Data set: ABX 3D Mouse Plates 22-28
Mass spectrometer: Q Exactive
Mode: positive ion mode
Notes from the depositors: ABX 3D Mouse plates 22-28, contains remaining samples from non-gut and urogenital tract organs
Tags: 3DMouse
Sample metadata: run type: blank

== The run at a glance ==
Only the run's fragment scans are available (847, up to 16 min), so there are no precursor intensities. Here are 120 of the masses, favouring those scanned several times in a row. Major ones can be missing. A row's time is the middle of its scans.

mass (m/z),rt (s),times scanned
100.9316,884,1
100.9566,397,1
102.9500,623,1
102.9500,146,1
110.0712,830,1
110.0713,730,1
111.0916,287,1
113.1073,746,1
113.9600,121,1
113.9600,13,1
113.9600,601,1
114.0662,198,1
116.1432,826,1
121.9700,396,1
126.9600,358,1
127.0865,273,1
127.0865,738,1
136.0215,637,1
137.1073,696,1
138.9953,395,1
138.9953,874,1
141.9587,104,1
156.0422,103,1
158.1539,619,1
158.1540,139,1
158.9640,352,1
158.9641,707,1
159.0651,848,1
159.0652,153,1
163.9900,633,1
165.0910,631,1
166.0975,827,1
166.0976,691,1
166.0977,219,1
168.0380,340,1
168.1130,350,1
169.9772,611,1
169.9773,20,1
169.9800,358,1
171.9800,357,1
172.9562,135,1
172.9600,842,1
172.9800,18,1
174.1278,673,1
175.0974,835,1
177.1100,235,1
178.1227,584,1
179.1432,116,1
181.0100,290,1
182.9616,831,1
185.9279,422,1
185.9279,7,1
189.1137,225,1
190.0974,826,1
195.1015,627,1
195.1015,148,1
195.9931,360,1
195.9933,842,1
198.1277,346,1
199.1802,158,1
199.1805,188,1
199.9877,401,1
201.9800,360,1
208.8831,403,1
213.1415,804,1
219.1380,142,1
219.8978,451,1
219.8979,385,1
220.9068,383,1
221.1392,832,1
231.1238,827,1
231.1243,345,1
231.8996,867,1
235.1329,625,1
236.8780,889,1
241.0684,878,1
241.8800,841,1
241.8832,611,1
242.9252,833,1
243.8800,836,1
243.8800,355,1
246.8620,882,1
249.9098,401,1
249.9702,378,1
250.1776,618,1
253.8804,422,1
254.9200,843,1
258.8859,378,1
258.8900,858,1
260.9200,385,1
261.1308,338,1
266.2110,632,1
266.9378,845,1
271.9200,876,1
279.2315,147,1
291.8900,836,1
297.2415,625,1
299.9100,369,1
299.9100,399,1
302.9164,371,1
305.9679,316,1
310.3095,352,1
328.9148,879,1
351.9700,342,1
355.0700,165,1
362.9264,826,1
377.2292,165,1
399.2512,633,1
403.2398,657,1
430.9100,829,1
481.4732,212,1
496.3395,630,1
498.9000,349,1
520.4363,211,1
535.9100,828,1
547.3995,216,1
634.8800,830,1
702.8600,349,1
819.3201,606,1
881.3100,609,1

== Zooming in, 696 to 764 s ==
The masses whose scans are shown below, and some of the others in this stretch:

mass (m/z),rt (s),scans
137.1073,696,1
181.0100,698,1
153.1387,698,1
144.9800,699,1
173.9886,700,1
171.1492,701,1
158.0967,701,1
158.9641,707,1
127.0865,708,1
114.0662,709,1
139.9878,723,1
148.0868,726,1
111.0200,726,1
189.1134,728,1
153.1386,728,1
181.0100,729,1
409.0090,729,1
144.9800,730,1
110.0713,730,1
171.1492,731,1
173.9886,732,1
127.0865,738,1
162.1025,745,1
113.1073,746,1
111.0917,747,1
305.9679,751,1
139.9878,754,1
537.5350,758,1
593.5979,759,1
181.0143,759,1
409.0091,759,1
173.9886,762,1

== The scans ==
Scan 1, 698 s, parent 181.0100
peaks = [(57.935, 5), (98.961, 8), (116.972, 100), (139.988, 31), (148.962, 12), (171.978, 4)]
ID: Reads as inorganic or metal-containing ion. Confidence 0.80.

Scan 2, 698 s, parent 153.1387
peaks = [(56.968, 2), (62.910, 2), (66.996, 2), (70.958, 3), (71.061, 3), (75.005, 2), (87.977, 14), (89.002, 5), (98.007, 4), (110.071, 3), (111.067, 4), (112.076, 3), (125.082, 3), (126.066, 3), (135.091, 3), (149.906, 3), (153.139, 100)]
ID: Ion formula C9H17N2+; adduct and structure open. This ion alone may not settle the call.

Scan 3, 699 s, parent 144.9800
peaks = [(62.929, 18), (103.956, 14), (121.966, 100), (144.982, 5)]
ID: Reads as inorganic or metal-containing ion. A better scan would help confirm this. Confidence 0.77.

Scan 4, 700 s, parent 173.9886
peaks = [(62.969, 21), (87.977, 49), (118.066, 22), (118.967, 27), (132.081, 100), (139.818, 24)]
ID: Formula: undetermined. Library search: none.

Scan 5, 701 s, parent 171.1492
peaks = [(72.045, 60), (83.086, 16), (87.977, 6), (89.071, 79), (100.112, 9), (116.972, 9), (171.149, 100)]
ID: Likely formula C9H18N2O ([M+H]+, ion C9H19N2O+). Confidence 0.89.
Structure candidates for C9H18N2O [M+H]+, most likely first:
3-Cyclohexyl-1,1-dimethylurea, CN(C)C(=O)NC1CCCCC1 0.15
other 0.85
Annotated peaks:
171.149 precursor
100.112 C6H14N+ (C3H5NO lost)
89.071 C3H9N2O+ (C6H10 lost)
83.086 C6H11+ (C3H8N2O lost)
72.045 C3H6NO+ (C6H13N lost)

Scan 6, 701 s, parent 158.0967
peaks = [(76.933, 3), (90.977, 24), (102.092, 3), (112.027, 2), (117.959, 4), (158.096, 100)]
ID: Reads as inorganic or metal-containing ion. A better scan would help confirm this. Confidence 0.62.

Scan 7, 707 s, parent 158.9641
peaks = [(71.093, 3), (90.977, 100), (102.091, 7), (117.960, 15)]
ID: Reads as salt cluster ion. Confidence 0.80.

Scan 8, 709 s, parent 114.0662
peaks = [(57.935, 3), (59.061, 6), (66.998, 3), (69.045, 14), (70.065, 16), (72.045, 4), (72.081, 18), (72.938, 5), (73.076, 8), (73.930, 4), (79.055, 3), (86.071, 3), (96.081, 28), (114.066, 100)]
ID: Likely formula C4H7N3O ([M+H]+, ion C4H8N3O+).

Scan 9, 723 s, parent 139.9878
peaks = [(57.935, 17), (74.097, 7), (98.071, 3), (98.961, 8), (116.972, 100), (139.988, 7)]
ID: Reads as inorganic or metal-containing ion. A better scan would help confirm this. Confidence 0.78.

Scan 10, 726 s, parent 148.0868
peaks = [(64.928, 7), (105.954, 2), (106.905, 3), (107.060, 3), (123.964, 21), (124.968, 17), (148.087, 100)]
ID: Ion formula probably C8H10N3+. May be an in-source fragment.

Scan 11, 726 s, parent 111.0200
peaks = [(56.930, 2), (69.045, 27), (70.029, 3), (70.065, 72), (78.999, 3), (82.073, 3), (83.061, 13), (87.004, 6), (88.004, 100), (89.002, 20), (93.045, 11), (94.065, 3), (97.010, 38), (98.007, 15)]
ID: Formula: undetermined. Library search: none.

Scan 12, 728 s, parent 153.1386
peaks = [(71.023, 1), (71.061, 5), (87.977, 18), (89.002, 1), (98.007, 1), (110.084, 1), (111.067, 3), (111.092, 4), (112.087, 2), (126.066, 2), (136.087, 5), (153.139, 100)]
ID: Ion formula probably C9H17N2+. A better scan would help confirm this.

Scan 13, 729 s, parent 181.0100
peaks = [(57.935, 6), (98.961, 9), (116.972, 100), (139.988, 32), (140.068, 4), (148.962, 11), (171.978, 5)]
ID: Reads as inorganic or metal-containing ion. Confidence 0.80.

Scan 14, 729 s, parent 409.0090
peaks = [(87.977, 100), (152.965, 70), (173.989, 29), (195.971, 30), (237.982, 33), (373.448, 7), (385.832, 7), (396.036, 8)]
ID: Reads as inorganic or metal-containing ion. Confidence 0.80.

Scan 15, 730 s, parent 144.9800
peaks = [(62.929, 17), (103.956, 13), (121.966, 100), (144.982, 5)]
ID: Reads as inorganic or metal-containing ion. A better scan would help confirm this. Confidence 0.77.

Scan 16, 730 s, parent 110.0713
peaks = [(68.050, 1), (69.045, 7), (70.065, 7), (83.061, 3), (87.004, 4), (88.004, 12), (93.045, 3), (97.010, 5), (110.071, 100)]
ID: Ion formula probably C5H8N3+. May be an in-source fragment.

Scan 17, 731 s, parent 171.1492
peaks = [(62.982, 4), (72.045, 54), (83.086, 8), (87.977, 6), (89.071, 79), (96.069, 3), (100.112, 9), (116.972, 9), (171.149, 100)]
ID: Likely formula C9H18N2O ([M+H]+, ion C9H19N2O+). Confidence 0.88.
Structure candidates for C9H18N2O [M+H]+, most likely first:
3-Cyclohexyl-1,1-dimethylurea, CN(C)C(=O)NC1CCCCC1 0.15
other 0.85
Annotated peaks:
171.149 precursor
100.112 C6H14N+ (C3H5NO lost)
89.071 C3H9N2O+ (C6H10 lost)
83.086 C6H11+ (C3H8N2O lost)
72.045 C3H6NO+ (C6H13N lost)

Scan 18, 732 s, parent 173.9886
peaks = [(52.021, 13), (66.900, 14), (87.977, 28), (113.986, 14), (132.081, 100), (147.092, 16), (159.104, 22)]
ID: Formula: undetermined. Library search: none.

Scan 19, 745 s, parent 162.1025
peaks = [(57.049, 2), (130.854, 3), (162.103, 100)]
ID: Ion formula C9H12N3+; adduct and structure open. A better scan would help confirm this.

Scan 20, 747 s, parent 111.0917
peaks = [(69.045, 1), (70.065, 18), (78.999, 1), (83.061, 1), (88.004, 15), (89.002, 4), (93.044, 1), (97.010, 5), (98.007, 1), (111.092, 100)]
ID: Ion formula C6H11N2+; adduct and structure open.

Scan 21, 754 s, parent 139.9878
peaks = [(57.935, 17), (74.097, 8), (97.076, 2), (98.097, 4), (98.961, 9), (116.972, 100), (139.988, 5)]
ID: Reads as nickel adduct ion (NiC4H6N2+). Confidence 0.60.

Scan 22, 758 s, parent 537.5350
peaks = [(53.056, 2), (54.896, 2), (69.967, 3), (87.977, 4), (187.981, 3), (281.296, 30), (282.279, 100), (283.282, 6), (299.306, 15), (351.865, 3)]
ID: Tentatively N-[2-(hexadecanoylamino)ethyl]hexadecanamide, CCCCCCCCCCCCCCCC(=O)NCCNC(=O)CCCCCCCCCCCCCCC or a related isomer (C34H68N2O2, [M+H]+). Confidence 0.51. Class: Fatty Acyls.
Structure candidates for C34H68N2O2 [M+H]+, most likely first:
N-[2-(hexadecanoylamino)ethyl]hexadecanamide, CCCCCCCCCCCCCCCC(=O)NCCNC(=O)CCCCCCCCCCCCCCC 0.42
other 0.58
Annotated peaks:
299.306 C18H39N2O+
282.279 C18H36NO+
281.296 C18H37N2+

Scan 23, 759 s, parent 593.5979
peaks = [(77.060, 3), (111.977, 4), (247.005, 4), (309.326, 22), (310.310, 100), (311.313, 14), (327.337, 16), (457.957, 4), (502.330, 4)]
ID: Tentatively CCCCCCCCCCCCCCCCCC(=O)NCCNC(=O)CCCCCCCCCCCCCCCCC or a related isomer (C38H76N2O2, [M+H]+). Confidence 0.52. Class: Fatty Acyls.
Structure candidates for C38H76N2O2 [M+H]+, most likely first:
CCCCCCCCCCCCCCCCCC(=O)NCCNC(=O)CCCCCCCCCCCCCCCCC 0.44
other 0.56
Annotated peaks:
327.337 C20H43N2O+
310.310 C20H40NO+
309.326 C20H41N2+

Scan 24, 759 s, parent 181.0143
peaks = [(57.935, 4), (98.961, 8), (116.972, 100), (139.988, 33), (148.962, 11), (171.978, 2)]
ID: Reads as inorganic or metal-containing ion. Confidence 0.80.

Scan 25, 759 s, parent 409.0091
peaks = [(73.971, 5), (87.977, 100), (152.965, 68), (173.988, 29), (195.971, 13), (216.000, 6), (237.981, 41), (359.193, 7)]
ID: Reads as inorganic or metal-containing ion. Confidence 0.80.

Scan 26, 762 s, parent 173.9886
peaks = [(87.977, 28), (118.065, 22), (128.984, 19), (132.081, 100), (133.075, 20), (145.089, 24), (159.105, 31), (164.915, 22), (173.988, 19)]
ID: Formula: undetermined. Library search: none.

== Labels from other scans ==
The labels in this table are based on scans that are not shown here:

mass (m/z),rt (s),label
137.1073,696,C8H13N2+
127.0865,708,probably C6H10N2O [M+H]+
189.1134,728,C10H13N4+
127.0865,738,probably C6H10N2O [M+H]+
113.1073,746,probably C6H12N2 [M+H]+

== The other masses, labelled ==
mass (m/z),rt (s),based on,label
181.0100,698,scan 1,probably an inorganic or metal-containing ion
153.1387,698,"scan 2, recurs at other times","probably C9H17N2+ (perhaps background, or a peak's tail)"
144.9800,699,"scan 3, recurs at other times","probably an inorganic or metal-containing ion (perhaps background, or a peak's tail)"
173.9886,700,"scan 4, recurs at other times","unknown (perhaps background, or a peak's tail)"
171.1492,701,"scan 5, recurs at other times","probably C9H18N2O [M+H]+ (perhaps background, or a peak's tail)"
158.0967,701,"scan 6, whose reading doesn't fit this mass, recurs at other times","unknown (perhaps background, or a peak's tail)"
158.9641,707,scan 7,probably a salt cluster ion
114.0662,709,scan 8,probably C4H7N3O [M+H]+
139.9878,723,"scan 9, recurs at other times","probably an inorganic or metal-containing ion (perhaps background, or a peak's tail)"
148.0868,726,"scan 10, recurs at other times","tentatively C8H10N3+ (perhaps background, or a peak's tail)"
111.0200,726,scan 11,unknown
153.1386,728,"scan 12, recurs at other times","tentatively C9H17N2+ (perhaps background, or a peak's tail)"
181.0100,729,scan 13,probably an inorganic or metal-containing ion
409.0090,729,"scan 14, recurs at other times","probably an inorganic or metal-containing ion (perhaps background, or a peak's tail)"
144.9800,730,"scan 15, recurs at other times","probably an inorganic or metal-containing ion (perhaps background, or a peak's tail)"
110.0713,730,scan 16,tentatively C5H8N3+
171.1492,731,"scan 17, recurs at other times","probably C9H18N2O [M+H]+ (perhaps background, or a peak's tail)"
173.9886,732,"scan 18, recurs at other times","unknown (perhaps background, or a peak's tail)"
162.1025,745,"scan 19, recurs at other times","probably C9H12N3+ (perhaps background, or a peak's tail)"
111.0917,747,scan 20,probably C6H11N2+
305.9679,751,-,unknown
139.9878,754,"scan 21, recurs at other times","probably a nickel adduct ion (perhaps background, or a peak's tail)"
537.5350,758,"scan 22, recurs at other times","tentatively N-[2-(hexadecanoylamino)ethyl]hexadecanamide or an isomer, C34H68N2O2 [M+H]+, usually a lab contaminant (perhaps background, or a peak's tail)"
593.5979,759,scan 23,"tentatively CCCCCCCCCCCCCCCCCC(=O)NCCNC(=O)CCCCCCCCCCCCCCCCC or an isomer, C38H76N2O2 [M+H]+, usually a lab contaminant"
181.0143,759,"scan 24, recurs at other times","probably an inorganic or metal-containing ion (perhaps background, or a peak's tail)"
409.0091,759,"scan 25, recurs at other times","probably an inorganic or metal-containing ion (perhaps background, or a peak's tail)"
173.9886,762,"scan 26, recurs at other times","unknown (perhaps background, or a peak's tail)"